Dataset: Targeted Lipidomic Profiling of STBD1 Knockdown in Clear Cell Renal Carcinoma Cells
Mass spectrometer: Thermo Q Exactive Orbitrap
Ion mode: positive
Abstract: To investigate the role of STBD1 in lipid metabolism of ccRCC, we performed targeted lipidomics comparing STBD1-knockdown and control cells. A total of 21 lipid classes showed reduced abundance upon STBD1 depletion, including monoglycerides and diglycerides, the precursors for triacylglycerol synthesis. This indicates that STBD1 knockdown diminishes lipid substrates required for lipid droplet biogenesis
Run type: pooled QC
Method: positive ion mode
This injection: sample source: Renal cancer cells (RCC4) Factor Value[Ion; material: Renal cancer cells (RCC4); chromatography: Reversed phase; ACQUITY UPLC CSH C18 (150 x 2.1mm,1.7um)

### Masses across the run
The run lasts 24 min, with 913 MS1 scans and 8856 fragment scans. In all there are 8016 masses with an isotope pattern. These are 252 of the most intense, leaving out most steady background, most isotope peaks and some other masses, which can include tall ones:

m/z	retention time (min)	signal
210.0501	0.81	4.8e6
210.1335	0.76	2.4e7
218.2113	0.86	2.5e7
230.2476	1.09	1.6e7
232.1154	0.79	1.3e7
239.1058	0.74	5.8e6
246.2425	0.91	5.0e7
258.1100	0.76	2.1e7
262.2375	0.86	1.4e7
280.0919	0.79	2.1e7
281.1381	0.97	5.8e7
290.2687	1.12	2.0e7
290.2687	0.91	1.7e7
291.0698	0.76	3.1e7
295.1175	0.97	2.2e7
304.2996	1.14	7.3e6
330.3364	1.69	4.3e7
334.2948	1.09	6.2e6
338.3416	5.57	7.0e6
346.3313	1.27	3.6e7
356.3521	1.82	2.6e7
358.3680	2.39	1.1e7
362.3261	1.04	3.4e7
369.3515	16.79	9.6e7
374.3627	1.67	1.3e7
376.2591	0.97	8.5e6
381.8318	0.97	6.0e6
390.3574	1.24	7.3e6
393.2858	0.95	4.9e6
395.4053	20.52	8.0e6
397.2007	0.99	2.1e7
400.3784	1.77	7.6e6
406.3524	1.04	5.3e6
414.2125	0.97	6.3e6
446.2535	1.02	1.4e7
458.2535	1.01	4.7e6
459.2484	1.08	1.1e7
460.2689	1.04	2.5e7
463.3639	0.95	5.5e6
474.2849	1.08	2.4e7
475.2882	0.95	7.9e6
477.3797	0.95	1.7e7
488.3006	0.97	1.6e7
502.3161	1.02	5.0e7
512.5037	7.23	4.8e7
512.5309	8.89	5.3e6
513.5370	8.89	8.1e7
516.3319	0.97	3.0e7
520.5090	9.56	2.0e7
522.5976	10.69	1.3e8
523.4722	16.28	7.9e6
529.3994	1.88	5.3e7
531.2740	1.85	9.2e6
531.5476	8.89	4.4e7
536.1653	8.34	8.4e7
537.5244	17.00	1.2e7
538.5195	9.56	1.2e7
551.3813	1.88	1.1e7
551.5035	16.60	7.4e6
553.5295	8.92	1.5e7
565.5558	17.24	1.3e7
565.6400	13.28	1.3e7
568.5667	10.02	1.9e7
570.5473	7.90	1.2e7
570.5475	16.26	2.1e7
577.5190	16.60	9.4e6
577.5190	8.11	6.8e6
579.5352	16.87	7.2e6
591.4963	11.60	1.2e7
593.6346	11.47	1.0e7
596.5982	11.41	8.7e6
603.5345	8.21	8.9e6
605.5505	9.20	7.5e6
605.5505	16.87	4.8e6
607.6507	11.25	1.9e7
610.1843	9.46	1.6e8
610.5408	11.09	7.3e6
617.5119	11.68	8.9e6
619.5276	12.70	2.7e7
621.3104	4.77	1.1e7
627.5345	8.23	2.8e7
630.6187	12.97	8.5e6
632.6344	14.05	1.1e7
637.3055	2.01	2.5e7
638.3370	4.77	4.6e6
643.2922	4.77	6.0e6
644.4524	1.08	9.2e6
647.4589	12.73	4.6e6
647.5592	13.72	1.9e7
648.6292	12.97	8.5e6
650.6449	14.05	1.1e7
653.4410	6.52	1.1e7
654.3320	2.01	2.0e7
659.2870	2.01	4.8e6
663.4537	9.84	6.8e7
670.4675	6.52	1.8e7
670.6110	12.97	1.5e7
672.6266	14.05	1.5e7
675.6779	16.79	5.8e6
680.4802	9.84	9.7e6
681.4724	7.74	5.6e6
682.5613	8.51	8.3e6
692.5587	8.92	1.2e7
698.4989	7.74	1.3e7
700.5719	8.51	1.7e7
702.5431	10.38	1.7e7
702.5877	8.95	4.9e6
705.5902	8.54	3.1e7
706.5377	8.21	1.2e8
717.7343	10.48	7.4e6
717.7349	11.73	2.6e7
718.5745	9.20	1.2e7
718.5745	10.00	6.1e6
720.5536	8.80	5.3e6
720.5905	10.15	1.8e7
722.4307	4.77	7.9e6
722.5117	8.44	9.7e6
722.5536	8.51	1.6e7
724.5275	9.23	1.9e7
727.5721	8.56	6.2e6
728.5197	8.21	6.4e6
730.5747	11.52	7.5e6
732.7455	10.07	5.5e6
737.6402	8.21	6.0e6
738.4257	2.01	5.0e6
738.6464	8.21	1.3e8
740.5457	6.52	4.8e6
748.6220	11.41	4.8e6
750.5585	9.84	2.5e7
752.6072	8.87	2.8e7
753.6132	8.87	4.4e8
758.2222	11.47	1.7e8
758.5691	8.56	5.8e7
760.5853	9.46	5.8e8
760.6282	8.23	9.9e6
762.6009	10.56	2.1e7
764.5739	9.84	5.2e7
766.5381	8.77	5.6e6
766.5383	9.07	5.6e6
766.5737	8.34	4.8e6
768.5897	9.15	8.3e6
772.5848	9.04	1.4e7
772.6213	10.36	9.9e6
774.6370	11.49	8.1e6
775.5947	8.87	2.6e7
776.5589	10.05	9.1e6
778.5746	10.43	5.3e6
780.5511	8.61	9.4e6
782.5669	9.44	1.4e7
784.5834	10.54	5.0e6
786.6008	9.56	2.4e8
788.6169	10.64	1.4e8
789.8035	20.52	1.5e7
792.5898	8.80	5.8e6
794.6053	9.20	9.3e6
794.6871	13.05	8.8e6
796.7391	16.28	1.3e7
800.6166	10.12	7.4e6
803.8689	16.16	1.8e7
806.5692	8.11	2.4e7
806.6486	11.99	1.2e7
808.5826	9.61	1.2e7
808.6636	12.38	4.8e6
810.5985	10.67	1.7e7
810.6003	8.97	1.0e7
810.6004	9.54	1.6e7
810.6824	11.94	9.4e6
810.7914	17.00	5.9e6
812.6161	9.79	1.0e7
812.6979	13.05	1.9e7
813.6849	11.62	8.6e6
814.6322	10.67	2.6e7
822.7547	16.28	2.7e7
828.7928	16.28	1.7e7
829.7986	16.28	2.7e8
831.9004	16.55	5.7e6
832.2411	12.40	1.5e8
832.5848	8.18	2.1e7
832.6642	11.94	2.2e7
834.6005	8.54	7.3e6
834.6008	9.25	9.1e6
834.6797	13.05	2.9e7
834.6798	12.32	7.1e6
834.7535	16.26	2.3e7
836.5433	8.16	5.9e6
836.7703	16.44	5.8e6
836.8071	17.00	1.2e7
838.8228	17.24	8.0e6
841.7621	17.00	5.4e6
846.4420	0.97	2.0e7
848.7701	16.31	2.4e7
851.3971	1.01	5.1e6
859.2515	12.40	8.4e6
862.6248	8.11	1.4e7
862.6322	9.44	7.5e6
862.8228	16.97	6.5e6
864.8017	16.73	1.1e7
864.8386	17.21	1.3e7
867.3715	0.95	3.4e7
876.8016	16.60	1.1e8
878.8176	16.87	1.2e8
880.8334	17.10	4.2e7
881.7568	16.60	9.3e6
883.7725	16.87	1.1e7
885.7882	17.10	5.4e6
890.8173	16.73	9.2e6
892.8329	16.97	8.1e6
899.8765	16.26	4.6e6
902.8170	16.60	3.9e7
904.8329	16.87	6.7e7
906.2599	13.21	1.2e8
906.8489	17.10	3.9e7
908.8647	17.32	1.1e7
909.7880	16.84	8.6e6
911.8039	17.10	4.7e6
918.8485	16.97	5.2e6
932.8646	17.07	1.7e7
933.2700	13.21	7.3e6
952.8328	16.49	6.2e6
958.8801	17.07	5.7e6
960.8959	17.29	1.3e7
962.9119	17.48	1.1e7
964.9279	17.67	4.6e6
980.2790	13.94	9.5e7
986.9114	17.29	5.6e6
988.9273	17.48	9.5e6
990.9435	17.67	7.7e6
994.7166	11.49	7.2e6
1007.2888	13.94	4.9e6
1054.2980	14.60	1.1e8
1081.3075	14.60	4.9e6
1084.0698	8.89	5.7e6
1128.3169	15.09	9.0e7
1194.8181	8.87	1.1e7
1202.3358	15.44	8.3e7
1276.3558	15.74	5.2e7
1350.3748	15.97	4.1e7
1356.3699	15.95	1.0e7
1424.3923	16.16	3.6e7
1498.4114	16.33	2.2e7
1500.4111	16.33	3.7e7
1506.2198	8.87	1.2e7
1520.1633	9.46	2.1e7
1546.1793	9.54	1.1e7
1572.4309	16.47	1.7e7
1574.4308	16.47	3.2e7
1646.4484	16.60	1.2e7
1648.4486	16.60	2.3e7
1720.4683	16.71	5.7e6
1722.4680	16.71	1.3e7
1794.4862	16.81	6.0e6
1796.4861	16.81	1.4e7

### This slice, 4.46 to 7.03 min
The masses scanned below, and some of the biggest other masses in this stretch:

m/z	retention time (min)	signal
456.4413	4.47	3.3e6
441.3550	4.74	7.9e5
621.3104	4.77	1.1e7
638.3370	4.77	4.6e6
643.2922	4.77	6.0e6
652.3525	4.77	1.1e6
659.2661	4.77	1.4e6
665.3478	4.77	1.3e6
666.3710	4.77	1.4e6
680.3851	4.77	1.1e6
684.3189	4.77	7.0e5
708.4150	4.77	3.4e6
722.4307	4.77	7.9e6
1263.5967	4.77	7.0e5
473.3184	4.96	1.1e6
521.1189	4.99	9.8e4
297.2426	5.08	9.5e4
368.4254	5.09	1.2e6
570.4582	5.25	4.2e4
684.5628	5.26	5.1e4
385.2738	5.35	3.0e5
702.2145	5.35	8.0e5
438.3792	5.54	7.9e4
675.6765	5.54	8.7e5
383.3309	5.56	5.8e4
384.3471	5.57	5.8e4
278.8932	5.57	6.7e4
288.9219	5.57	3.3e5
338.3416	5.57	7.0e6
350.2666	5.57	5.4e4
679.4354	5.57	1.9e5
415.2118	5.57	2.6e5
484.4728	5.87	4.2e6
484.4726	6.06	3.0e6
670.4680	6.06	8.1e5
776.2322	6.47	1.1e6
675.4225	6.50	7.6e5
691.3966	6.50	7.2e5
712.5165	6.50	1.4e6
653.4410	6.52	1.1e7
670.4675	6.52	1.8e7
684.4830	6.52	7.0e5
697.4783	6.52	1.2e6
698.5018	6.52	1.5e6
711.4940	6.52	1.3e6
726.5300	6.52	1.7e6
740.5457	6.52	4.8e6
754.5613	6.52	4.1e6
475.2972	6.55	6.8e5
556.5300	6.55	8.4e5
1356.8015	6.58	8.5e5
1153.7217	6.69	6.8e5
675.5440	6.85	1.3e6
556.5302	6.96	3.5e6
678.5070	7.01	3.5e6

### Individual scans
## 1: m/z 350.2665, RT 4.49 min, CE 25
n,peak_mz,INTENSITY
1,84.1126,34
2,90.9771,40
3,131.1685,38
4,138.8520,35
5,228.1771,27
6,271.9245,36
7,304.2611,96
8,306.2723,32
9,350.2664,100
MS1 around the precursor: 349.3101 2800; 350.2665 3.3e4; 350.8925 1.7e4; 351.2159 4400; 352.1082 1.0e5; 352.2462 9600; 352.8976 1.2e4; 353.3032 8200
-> Best ion formula, uncertain: C19H37NNaO3+. This scan alone may not settle the call.

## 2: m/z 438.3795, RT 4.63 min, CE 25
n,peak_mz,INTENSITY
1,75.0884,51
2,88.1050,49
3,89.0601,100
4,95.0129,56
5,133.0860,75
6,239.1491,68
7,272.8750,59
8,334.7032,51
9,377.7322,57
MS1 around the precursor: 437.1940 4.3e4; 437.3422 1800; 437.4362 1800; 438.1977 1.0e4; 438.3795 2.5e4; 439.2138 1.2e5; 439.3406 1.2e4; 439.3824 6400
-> Best ion formula, uncertain: C23H52NO6+. This scan alone may not settle the call.
Candidates for C23H48O6 [M+NH4]+, with the chance of each:
- 2-[2-[2-[2-(2-tridecoxyethoxy)ethoxy]ethoxy]ethoxy]ethanol, CCCCCCCCCCCCCOCCOCCOCCOCCOCCO: 0.13
- CCCCCCCCCC(CCC)OCCOCCOCCOCCOCCO: 0.03
- something else: 0.84
Peaks:
- m/z 95.0129 C5H3O2+
- m/z 239.1491 C10H23O6+

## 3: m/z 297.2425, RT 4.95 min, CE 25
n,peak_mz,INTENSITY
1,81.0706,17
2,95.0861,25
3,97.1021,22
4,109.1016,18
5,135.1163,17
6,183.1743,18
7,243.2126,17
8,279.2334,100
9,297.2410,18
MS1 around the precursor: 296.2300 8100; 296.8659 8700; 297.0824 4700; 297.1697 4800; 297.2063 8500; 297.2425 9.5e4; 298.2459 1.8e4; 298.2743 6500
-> Composition C18H33O3+; not identified further.
Peaks:
- m/z 81.0706 C6H9+
- m/z 95.0861 C7H11+
- m/z 97.1021 C7H13+
- m/z 109.1016 C8H13+
- m/z 183.1743 C12H23O+
- m/z 243.2126 C18H27+ (3 H2O lost)
- m/z 279.2334 C18H31O2+ (H2O lost)
- m/z 297.2410 C18H33O3+ precursor

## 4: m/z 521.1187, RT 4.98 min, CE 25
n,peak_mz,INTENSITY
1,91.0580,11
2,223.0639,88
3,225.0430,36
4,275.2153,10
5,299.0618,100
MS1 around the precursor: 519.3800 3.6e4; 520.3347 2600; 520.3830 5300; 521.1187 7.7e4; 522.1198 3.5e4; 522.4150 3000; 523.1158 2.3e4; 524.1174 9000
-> Likely siloxane background ion.

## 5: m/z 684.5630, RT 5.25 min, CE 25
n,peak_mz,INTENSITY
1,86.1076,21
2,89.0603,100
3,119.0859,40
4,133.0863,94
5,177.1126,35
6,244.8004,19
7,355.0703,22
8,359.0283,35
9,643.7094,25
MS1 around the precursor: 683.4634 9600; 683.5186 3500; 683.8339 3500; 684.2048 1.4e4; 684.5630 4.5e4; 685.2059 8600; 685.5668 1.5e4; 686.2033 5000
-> [M+NH4]+ of C36H74O10; a weak lead is CCCCCCCCCCCCCCCCCCOCCOCCOCCOCCOCCOCCOCCOCCOCCO or something close to it. This scan alone may not settle the call.
Candidates for C36H74O10 [M+NH4]+, with the chance of each:
- CCCCCCCCCCCCCCCCCCOCCOCCOCCOCCOCCOCCOCCOCCOCCO: 0.30
- something else: 0.70
Peaks:
- m/z 119.0859 C9H11+

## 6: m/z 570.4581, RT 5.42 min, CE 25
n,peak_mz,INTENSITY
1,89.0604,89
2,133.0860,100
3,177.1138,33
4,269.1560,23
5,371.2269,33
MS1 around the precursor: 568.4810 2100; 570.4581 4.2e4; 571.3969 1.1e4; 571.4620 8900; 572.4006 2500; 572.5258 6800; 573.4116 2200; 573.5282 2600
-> Likely formula C29H60O9 ([M+NH4]+, ion C29H64NO9+).
Candidates for C29H60O9 [M+NH4]+, with the chance of each:
- CCCCCCCCCCCC(C)OCCOCCOCCOCCOCCOCCOCCOCCO: 0.26
- CCCCCCCCCCCCCOCCOCCOCCOCCOCCOCCOCCOCCO: 0.14
- CCCCCCCCCCC(CC)OCCOCCOCCOCCOCCOCCOCCOCCO (in silico): 0.04
- CCCCCCC(CCCCCC)OCCOCCOCCOCCOCCOCCOCCOCCO (in silico): 0.03
- something else: 0.53
Peaks:
- m/z 89.0604 C4H9O2+
- m/z 133.0860 C6H13O3+
- m/z 177.1138 C8H17O4+

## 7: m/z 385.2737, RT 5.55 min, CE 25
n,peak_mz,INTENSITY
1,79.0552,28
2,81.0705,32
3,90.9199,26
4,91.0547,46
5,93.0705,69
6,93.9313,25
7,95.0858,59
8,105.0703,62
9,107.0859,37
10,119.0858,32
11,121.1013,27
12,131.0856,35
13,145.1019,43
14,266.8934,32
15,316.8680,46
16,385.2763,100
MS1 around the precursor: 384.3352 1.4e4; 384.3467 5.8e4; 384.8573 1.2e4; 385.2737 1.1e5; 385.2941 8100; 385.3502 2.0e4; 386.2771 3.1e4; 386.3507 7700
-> Composition C25H37O3+; not identified further.
Peaks:
- m/z 79.0552 C6H7+
- m/z 81.0705 C6H9+
- m/z 91.0547 C7H7+
- m/z 93.0705 C7H9+
- m/z 95.0858 C7H11+
- m/z 105.0703 C8H9+
- m/z 107.0859 C8H11+
- m/z 119.0858 C9H11+
- m/z 121.1013 C9H13+
- m/z 131.0856 C10H11+
- m/z 145.1019 C11H13+
- m/z 385.2763 C25H37O3+ precursor

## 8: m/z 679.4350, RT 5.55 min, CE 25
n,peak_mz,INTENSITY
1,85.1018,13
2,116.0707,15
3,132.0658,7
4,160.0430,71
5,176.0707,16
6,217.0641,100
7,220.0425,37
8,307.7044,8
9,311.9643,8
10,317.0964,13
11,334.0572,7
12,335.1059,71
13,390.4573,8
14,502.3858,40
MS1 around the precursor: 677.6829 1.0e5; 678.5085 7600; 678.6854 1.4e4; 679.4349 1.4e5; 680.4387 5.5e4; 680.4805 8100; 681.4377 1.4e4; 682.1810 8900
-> Fragments with one fitting formula: 132.0658 C5H10NO3+, 116.0707 C5H10NO2+, 85.1018 C6H13+. No formula scored well. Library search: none.

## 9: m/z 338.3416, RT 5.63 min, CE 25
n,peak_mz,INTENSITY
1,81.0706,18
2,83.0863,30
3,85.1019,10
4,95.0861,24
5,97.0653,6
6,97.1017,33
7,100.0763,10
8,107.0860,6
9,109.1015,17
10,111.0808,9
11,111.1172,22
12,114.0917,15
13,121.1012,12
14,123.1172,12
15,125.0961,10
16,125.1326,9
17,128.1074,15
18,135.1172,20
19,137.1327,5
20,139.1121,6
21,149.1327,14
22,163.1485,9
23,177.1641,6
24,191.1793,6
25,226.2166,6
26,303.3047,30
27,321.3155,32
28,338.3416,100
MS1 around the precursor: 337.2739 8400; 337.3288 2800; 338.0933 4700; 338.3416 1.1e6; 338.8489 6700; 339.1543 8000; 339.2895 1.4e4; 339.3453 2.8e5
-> Composition C22H44NO+; not identified further. Likely class: Fatty Acyls. Possibly formed in the source.
Peaks:
- m/z 81.0706 C6H9+
- m/z 83.0863 C6H11+
- m/z 85.1019 C6H13+
- m/z 95.0861 C7H11+
- m/z 97.0653 C6H9O+
- m/z 97.1017 C7H13+
- m/z 100.0763 C5H10NO+
- m/z 107.0860 C8H11+
- m/z 109.1015 C8H13+
- m/z 111.0808 C7H11O+
- m/z 111.1172 C8H15+
- m/z 114.0917 C6H12NO+
- m/z 121.1012 C9H13+
- m/z 123.1172 C9H15+
- m/z 125.0961 C8H13O+
- m/z 125.1326 C9H17+
- m/z 128.1074 C7H14NO+
- m/z 135.1172 C10H15+
- m/z 137.1327 C10H17+
- m/z 139.1121 C9H15O+
- m/z 149.1327 C11H17+
- m/z 163.1485 C12H19+
- m/z 177.1641 C13H21+
- m/z 226.2166 C14H28NO+
- m/z 338.3416 C22H44NO+ precursor

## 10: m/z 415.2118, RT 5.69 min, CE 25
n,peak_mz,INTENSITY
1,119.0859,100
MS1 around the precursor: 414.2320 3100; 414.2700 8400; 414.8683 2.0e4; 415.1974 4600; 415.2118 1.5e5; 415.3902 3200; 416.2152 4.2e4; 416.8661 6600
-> Best ion formula, uncertain: C24H31O6+.
Candidates for C24H30O6 [M+H]+, with the chance of each:
- Dimethyldibenzylidene sorbitol, Cc1ccc(C2OC3COC(c4ccc(C)c(C)c4)OC3C(C(O)CO)O2)cc1C: 0.23
- CCc1ccc(C2OC3COC(c4ccc(CC)cc4)OC3C(C(O)CO)O2)cc1: 0.07
- something else: 0.70
Peaks:
- m/z 119.0859 C9H11+

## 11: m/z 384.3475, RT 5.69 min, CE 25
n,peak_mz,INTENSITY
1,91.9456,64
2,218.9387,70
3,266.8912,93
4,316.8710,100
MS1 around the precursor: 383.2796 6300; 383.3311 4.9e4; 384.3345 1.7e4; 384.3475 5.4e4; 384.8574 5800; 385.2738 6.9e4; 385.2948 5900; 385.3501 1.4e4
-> Best ion formula, uncertain: C23H46NO3+.

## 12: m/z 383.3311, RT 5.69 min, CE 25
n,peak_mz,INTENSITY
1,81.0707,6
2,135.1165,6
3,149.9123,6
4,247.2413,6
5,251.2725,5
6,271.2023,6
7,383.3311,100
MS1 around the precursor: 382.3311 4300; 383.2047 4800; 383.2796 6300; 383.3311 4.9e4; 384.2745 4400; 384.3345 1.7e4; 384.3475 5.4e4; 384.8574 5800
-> Best ion formula, uncertain: C27H43O+. This scan alone may not settle the call.

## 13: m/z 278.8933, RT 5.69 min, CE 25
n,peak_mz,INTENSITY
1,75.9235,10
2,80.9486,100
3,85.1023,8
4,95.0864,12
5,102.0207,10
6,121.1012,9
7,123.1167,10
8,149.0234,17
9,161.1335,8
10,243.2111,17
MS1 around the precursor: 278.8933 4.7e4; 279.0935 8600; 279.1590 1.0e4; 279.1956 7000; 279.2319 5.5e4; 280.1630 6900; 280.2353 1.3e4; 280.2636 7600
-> Likely inorganic or metal-containing ion. This scan alone may not settle the call. The spectrum may be mixed.

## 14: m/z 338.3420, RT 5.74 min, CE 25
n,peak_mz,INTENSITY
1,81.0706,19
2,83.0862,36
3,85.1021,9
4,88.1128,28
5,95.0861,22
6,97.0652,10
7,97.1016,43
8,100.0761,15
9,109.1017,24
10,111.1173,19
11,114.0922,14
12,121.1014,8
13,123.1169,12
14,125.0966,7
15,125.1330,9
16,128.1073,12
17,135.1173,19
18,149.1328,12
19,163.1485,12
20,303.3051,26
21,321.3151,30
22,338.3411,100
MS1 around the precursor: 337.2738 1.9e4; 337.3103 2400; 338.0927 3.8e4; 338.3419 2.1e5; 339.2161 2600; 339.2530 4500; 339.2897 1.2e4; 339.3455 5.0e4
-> Level 2: C22H43NO | [M+H]+ | C(CCCCCN)CCCCCCCCCC(=O)C1CCCCC1 Chain isomers are possible.
Peaks:
- m/z 81.0706 C6H9+
- m/z 83.0862 C6H11+
- m/z 85.1021 C6H13+
- m/z 95.0861 C7H11+
- m/z 97.0652 C6H9O+
- m/z 97.1016 C7H13+
- m/z 100.0761 C5H10NO+
- m/z 109.1017 C8H13+
- m/z 111.1173 C8H15+
- m/z 114.0922 C6H12NO+
- m/z 121.1014 C9H13+
- m/z 123.1169 C9H15+
- m/z 125.0966 C8H13O+
- m/z 125.1330 C9H17+
- m/z 128.1073 C7H14NO+
- m/z 135.1173 C10H15+
- m/z 149.1328 C11H17+
- m/z 163.1485 C12H19+
- m/z 303.3051 C22H39+ (H2O + NH3 lost)
- m/z 338.3411 C22H44NO+ precursor

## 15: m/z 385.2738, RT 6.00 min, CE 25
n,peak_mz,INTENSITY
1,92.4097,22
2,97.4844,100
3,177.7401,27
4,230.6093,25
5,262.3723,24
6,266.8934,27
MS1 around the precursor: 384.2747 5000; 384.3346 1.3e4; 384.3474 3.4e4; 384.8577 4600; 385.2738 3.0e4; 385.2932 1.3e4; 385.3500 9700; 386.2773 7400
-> Best ion formula, uncertain: C25H37O3+. This scan alone may not settle the call. Some main peaks are unassigned, so the spectrum may be mixed.

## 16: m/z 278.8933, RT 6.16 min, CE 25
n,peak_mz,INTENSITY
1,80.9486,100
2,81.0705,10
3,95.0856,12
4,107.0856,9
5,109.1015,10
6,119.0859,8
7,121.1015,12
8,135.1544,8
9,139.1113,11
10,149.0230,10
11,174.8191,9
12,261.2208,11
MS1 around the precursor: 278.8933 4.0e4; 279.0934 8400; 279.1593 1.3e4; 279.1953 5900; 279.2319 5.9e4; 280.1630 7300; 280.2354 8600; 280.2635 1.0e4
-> No formula scored well. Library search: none. The spectrum may be mixed.

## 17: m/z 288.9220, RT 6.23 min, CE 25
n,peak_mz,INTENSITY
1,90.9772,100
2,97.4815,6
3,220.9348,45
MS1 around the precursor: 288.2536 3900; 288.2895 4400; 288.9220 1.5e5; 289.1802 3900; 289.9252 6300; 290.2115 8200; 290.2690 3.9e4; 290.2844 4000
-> Likely inorganic or metal-containing ion. This scan alone may not settle the call.

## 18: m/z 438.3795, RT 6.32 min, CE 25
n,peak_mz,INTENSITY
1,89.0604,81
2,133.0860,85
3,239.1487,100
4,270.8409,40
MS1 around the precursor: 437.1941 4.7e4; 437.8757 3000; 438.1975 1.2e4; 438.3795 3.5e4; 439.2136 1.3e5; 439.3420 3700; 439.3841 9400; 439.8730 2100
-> Best ion formula, uncertain: C23H52NO6+. This scan alone may not settle the call.
Candidates for C23H48O6 [M+NH4]+, with the chance of each:
- 2-[2-[2-[2-(2-tridecoxyethoxy)ethoxy]ethoxy]ethoxy]ethanol, CCCCCCCCCCCCCOCCOCCOCCOCCOCCO: 0.10
- something else: 0.90

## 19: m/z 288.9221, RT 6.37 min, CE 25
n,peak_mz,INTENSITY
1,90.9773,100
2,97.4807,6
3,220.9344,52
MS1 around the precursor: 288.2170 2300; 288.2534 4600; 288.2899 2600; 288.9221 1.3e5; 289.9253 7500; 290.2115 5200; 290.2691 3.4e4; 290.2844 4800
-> Likely inorganic or metal-containing ion. This scan alone may not settle the call.

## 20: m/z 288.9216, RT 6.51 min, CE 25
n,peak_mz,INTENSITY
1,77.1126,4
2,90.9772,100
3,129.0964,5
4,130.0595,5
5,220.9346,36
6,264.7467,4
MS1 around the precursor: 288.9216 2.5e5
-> Likely inorganic or metal-containing ion.

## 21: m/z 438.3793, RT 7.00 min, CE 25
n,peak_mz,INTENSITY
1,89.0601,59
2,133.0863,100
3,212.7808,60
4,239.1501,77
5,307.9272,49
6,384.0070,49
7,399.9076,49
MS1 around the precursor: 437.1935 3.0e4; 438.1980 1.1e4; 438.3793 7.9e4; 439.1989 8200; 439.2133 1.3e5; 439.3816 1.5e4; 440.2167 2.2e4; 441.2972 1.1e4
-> Best ion formula, uncertain: C23H52NO6+.
Candidates for C23H48O6 [M+NH4]+, with the chance of each:
- 2-[2-[2-[2-(2-tridecoxyethoxy)ethoxy]ethoxy]ethoxy]ethanol, CCCCCCCCCCCCCOCCOCCOCCOCCOCCO: 0.11
- something else: 0.89
Peaks:
- m/z 239.1501 C10H23O6+

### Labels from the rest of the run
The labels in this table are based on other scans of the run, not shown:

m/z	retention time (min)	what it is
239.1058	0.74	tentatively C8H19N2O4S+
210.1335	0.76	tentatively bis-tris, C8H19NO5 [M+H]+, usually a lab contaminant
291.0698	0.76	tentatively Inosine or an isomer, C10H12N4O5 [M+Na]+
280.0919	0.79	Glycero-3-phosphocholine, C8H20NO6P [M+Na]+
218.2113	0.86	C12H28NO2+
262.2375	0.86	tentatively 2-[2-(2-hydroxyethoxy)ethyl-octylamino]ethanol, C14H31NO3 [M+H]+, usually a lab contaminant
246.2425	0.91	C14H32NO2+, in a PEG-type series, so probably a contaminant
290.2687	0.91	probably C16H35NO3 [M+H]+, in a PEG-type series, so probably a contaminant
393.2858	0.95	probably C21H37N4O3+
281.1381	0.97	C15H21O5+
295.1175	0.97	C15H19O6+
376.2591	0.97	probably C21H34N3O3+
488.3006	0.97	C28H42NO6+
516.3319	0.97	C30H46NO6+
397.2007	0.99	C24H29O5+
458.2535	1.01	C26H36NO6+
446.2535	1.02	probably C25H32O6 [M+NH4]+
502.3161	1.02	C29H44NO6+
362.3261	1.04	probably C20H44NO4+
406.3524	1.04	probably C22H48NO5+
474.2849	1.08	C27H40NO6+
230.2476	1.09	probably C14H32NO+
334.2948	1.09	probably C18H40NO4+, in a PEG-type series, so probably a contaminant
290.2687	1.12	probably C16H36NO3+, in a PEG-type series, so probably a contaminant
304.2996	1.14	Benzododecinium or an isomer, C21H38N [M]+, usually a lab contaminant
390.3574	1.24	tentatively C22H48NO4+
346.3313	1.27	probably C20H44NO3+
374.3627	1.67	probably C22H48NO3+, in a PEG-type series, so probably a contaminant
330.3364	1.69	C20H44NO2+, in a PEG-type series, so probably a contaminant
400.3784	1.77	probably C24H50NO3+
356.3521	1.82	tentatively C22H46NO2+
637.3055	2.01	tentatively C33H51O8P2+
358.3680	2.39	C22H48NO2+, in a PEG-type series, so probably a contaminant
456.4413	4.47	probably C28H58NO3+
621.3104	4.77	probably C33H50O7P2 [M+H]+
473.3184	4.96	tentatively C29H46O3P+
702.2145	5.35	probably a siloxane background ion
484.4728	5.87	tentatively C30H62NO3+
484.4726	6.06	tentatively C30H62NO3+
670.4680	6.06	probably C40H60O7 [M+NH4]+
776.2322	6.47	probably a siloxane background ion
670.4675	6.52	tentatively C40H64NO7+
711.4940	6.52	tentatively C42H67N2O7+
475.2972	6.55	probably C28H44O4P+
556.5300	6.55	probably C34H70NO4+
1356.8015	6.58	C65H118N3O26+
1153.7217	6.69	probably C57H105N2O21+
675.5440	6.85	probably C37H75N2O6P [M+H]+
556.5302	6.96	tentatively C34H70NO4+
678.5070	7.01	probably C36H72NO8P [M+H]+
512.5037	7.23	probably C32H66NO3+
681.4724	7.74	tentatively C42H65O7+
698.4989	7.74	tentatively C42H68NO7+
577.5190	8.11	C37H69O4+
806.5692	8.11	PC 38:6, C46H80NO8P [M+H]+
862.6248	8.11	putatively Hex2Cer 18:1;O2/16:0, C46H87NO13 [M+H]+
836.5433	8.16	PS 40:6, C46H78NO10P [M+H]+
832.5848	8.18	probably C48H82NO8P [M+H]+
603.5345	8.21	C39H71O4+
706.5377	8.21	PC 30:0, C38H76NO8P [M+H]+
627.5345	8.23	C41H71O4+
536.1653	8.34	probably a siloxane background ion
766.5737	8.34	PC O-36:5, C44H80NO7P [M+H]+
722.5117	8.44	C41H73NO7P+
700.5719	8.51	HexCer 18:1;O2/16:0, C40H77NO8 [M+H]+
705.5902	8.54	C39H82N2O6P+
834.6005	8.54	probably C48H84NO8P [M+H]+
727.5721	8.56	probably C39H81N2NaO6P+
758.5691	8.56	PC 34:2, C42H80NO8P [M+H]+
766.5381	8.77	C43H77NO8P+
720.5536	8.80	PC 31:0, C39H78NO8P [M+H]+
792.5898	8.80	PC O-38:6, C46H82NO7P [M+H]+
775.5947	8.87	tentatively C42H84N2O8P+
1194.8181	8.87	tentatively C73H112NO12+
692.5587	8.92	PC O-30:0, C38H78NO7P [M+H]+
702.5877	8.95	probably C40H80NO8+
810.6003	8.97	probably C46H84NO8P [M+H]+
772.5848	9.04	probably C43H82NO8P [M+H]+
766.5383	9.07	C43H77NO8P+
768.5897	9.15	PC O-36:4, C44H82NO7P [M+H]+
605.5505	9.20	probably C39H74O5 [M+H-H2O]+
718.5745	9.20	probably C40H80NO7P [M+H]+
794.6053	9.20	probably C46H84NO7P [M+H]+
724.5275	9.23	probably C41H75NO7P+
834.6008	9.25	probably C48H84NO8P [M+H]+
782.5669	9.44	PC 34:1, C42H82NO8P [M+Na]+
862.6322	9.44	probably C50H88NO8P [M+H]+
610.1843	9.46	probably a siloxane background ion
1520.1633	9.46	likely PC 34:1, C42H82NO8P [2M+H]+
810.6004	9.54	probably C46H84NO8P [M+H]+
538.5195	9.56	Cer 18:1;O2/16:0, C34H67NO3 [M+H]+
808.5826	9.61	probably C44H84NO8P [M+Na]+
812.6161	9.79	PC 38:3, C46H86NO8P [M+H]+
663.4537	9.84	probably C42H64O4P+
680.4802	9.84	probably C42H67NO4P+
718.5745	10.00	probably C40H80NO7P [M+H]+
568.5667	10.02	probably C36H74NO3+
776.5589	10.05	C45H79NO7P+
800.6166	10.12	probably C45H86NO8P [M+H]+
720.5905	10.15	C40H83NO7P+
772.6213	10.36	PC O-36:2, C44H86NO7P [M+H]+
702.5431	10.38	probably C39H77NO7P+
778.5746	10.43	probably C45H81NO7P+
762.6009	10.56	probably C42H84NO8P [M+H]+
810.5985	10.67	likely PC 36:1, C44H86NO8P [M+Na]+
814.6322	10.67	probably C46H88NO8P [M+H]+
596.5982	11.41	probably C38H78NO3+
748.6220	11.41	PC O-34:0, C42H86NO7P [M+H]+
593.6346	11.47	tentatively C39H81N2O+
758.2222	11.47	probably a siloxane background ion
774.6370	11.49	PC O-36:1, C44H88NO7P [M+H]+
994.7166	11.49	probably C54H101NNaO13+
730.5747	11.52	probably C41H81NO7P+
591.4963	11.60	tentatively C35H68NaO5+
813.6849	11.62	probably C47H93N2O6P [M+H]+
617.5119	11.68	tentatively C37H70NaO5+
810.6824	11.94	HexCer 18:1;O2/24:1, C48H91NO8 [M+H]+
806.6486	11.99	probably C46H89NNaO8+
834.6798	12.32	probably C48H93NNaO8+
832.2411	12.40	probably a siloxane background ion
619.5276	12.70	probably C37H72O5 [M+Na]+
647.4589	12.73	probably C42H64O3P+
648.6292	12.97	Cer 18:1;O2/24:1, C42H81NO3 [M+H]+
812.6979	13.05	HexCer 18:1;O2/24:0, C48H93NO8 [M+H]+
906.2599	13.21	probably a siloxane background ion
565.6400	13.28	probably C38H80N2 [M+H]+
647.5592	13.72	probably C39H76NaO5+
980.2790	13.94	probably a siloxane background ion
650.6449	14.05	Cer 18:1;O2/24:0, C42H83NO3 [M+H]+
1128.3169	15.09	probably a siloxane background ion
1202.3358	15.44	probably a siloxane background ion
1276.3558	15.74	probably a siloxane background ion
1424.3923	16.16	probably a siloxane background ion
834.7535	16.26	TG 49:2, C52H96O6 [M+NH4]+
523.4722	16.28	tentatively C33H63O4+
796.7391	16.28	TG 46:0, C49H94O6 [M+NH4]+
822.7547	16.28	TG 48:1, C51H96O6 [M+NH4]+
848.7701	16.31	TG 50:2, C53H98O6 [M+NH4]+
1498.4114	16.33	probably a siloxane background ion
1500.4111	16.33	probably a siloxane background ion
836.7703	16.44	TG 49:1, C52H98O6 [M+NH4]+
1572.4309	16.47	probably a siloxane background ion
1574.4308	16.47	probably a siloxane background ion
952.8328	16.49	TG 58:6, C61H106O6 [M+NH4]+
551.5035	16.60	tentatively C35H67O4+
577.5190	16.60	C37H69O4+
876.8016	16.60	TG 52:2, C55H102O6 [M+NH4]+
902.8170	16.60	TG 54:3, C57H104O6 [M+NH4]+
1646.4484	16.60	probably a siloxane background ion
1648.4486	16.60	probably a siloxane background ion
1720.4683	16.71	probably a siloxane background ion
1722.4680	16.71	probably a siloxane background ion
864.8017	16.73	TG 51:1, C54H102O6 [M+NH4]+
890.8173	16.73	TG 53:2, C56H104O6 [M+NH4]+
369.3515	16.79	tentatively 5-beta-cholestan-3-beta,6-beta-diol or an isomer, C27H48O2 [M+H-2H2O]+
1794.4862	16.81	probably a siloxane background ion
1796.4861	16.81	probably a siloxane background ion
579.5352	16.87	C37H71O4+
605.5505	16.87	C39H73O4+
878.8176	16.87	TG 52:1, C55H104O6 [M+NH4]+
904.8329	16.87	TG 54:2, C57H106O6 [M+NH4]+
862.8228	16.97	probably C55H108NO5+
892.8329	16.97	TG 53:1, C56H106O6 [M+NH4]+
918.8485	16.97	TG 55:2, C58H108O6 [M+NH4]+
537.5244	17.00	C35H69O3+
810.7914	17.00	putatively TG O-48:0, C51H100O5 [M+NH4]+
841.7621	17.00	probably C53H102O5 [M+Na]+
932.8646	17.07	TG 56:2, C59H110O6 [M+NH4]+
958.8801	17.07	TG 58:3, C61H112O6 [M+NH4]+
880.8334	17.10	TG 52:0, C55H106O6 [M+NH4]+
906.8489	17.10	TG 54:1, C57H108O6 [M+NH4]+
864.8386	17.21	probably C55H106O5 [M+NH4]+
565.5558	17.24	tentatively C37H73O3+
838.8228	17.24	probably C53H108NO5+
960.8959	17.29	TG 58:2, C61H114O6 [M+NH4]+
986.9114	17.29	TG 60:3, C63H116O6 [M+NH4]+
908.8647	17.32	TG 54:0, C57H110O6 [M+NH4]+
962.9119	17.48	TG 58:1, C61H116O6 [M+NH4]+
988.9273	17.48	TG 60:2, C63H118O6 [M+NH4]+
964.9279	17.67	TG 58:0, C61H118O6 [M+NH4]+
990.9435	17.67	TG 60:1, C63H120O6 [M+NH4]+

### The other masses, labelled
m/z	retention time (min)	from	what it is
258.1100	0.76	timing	probably [M+H]+ of the molecule that gives 280.0919 (Glycero-3-phosphocholine)
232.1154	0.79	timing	probably [M+Na]+ of the molecule that gives 210.1335 (tentatively bis-tris), usually a lab contaminant
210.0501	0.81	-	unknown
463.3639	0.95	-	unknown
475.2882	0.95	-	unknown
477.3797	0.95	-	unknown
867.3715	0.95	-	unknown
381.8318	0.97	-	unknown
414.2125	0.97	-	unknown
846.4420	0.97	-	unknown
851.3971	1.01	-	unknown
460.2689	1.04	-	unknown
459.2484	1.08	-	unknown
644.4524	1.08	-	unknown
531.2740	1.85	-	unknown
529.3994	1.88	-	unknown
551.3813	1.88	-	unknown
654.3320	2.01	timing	probably [M+NH4]+ of the molecule that gives 637.3055 (tentatively C33H50O8P2)
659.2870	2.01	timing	probably [M+Na]+ of the molecule that gives 637.3055 (tentatively C33H50O8P2)
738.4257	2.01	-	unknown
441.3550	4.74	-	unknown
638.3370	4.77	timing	probably [M+NH4]+ of the molecule that gives 621.3104 (C33H50O7P2)
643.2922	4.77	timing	probably [M+Na]+ of the molecule that gives 621.3104 (C33H50O7P2)
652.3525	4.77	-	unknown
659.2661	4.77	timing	probably [M+K]+ of the molecule that gives 621.3104 (C33H50O7P2)
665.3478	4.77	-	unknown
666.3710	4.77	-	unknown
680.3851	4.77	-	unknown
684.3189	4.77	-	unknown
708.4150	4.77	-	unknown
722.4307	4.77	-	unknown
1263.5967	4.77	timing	probably [2M+Na]+ of the molecule that gives 621.3104 (C33H50O7P2)
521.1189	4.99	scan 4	probably a siloxane background ion
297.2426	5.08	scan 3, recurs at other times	C18H33O3+ (perhaps background, or a peak's tail)
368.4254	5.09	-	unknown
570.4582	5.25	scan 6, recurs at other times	probably C29H60O9 [M+NH4]+ (perhaps background, or a peak's tail)
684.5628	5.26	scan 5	tentatively CCCCCCCCCCCCCCCCCCOCCOCCOCCOCCOCCOCCOCCOCCOCCO or an isomer, C36H74O10 [M+NH4]+, usually a lab contaminant
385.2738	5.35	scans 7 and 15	C25H37O3+
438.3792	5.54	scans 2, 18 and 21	tentatively C23H52NO6+
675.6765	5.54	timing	probably [2M+H]+ of the molecule that gives 338.3416 (putatively NCCCCCCCCCCCCCCCC(=O)C1CCCCC1 or an isomer)
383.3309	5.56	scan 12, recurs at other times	tentatively C27H43O+ (perhaps background, or a peak's tail)
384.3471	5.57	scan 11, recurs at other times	tentatively C23H46NO3+ (perhaps background, or a peak's tail)
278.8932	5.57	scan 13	probably an inorganic or metal-containing ion
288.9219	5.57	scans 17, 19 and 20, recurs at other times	probably an inorganic or metal-containing ion (perhaps background, or a peak's tail)
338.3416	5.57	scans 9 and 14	putatively NCCCCCCCCCCCCCCCC(=O)C1CCCCC1 or an isomer, C22H43NO [M+H]+
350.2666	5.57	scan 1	tentatively C19H37NNaO3+
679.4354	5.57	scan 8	unknown
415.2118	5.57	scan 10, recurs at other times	tentatively C24H31O6+ (perhaps background, or a peak's tail)
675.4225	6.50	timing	probably [M+Na]+ of the molecule that gives 670.4675 (tentatively C40H60O7)
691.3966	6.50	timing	probably [M+K]+ of the molecule that gives 670.4675 (tentatively C40H60O7)
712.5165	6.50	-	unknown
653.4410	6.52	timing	probably [M+H]+ of the molecule that gives 670.4675 (tentatively C40H60O7)
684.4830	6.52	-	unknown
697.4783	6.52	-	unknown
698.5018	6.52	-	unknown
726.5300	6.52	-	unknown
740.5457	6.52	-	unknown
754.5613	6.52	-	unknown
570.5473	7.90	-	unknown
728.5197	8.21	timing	probably [M+Na]+ of the molecule that gives 706.5377 (PC 30:0)
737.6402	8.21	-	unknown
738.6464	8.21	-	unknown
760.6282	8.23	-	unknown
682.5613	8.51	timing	probably [M+H-H2O]+ of the molecule that gives 700.5719 (HexCer 18:1;O2/16:0)
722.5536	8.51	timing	probably [M+Na]+ of the molecule that gives 700.5719 (HexCer 18:1;O2/16:0)
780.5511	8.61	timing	probably [M+Na]+ of the molecule that gives 758.5691 (PC 34:2)
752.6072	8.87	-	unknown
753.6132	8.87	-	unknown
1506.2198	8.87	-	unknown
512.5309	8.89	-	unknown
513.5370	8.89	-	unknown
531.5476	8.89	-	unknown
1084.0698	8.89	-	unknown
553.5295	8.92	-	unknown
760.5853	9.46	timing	probably [M+H]+ of the molecule that gives 782.5669 (PC 34:1)
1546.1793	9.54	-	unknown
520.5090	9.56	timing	probably [M+H-H2O]+ of the molecule that gives 538.5195 (Cer 18:1;O2/16:0)
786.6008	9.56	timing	probably [M+H]+ of the molecule that gives 808.5826 (C44H84NO8P)
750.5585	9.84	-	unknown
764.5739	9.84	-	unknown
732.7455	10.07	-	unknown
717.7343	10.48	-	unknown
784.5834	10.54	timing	probably [M+Na]+ of the molecule that gives 762.6009 (C42H84NO8P)
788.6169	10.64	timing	probably [M+H]+ of the molecule that gives 810.5985 (likely PC 36:1)
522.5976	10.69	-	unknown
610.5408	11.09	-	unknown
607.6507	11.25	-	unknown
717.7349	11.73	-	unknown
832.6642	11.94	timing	probably [M+Na]+ of the molecule that gives 810.6824 (HexCer 18:1;O2/24:1)
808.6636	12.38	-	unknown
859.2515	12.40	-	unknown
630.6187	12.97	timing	probably [M+H-H2O]+ of the molecule that gives 648.6292 (Cer 18:1;O2/24:1)
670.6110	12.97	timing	probably [M+Na]+ of the molecule that gives 648.6292 (Cer 18:1;O2/24:1)
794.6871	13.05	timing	probably [M+H-H2O]+ of the molecule that gives 812.6979 (HexCer 18:1;O2/24:0)
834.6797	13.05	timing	probably [M+Na]+ of the molecule that gives 812.6979 (HexCer 18:1;O2/24:0)
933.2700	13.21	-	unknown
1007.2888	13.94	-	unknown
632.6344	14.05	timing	probably [M+H-H2O]+ of the molecule that gives 650.6449 (Cer 18:1;O2/24:0)
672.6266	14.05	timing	probably [M+Na]+ of the molecule that gives 650.6449 (Cer 18:1;O2/24:0)
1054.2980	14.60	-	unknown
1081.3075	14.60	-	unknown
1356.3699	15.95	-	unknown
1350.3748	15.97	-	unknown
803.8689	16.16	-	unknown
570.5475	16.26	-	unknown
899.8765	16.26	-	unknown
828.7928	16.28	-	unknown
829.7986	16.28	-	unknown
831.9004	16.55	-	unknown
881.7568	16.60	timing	probably [M+Na]+ of the molecule that gives 876.8016 (TG 52:2)
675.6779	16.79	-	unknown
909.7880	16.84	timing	probably [M+Na]+ of the molecule that gives 904.8329 (TG 54:2)
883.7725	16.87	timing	probably [M+Na]+ of the molecule that gives 878.8176 (TG 52:1)
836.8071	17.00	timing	probably [M+NH4]+ of the molecule that gives 841.7621 (C53H102O5)
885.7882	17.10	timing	probably [M+Na]+ of the molecule that gives 880.8334 (TG 52:0)
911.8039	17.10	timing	probably [M+Na]+ of the molecule that gives 906.8489 (TG 54:1)
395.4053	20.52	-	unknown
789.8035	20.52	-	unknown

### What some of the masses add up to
- At 0.76 min, 2 masses probably come from one molecule, tentatively bis-tris (C8H19NO5), usually a lab contaminant: 210.1335 [M+H]+ and 232.1154 [M+Na]+.
- At 0.79 min, 2 masses probably come from one molecule, Glycero-3-phosphocholine (C8H20NO6P): 280.0919 [M+Na]+ and 258.1100 [M+H]+.
- At 2.01 min, 3 masses probably come from one molecule, C33H50O8P2: 637.3055 [M+H]+, 659.2870 [M+Na]+ and 654.3320 [M+NH4]+.
- At 4.77 min, 5 masses probably come from one molecule, C33H50O7P2: 621.3104 [M+H]+, 643.2922 [M+Na]+, 638.3370 [M+NH4]+, 659.2661 [M+K]+ and 1263.5967 [2M+Na]+.
- At 5.57 min, 2 masses probably come from one molecule, putatively NCCCCCCCCCCCCCCCC(=O)C1CCCCC1 or an isomer (C22H43NO): 338.3416 [M+H]+ and 675.6765 [2M+H]+.
- At 6.52 min, 4 masses probably come from one molecule, C40H60O7: 670.4675 [M+NH4]+, 653.4410 [M+H]+, 675.4225 [M+Na]+ and 691.3966 [M+K]+.
- At 8.21 min, 2 masses probably come from one molecule, PC 30:0 (C38H76NO8P): 706.5377 [M+H]+ and 728.5197 [M+Na]+.
- At 8.51 min, 3 masses probably come from one molecule, HexCer 18:1;O2/16:0 (C40H77NO8): 700.5719 [M+H]+, 722.5536 [M+Na]+ and 682.5613 [M+H-H2O]+.
- At 8.56 min, 2 masses probably come from one molecule, PC 34:2 (C42H80NO8P): 758.5691 [M+H]+ and 780.5511 [M+Na]+.
- At 9.44 min, 2 masses probably come from one molecule, PC 34:1 (C42H82NO8P): 782.5669 [M+Na]+ and 760.5853 [M+H]+.
- At 9.56 min, 2 masses probably come from one molecule, Cer 18:1;O2/16:0 (C34H67NO3): 538.5195 [M+H]+ and 520.5090 [M+H-H2O]+.
- At 9.61 min, 2 masses probably come from one molecule, C44H84NO8P: 808.5826 [M+Na]+ and 786.6008 [M+H]+.
- At 10.56 min, 2 masses probably come from one molecule, C42H84NO8P: 762.6009 [M+H]+ and 784.5834 [M+Na]+.
- At 10.67 min, 2 masses probably come from one molecule, likely PC 36:1 (C44H86NO8P): 810.5985 [M+Na]+ and 788.6169 [M+H]+.
- At 11.94 min, 2 masses probably come from one molecule, HexCer 18:1;O2/24:1 (C48H91NO8): 810.6824 [M+H]+ and 832.6642 [M+Na]+.
- At 12.97 min, 3 masses probably come from one molecule, Cer 18:1;O2/24:1 (C42H81NO3): 648.6292 [M+H]+, 670.6110 [M+Na]+ and 630.6187 [M+H-H2O]+.
- At 13.05 min, 3 masses probably come from one molecule, HexCer 18:1;O2/24:0 (C48H93NO8): 812.6979 [M+H]+, 834.6797 [M+Na]+ and 794.6871 [M+H-H2O]+.
- At 14.05 min, 3 masses probably come from one molecule, Cer 18:1;O2/24:0 (C42H83NO3): 650.6449 [M+H]+, 672.6266 [M+Na]+ and 632.6344 [M+H-H2O]+.
- At 16.60 min, 2 masses probably come from one molecule, TG 52:2 (C55H102O6): 876.8016 [M+NH4]+ and 881.7568 [M+Na]+.
- At 16.87 min, 2 masses probably come from one molecule, TG 52:1 (C55H104O6): 878.8176 [M+NH4]+ and 883.7725 [M+Na]+.
- At 16.87 min, 2 masses probably come from one molecule, TG 54:2 (C57H106O6): 904.8329 [M+NH4]+ and 909.7880 [M+Na]+.
- At 17.00 min, 2 masses probably come from one molecule, C53H102O5: 841.7621 [M+Na]+ and 836.8071 [M+NH4]+.
- At 17.10 min, 2 masses probably come from one molecule, TG 52:0 (C55H106O6): 880.8334 [M+NH4]+ and 885.7882 [M+Na]+.
- At 17.10 min, 2 masses probably come from one molecule, TG 54:1 (C57H108O6): 906.8489 [M+NH4]+ and 911.8039 [M+Na]+.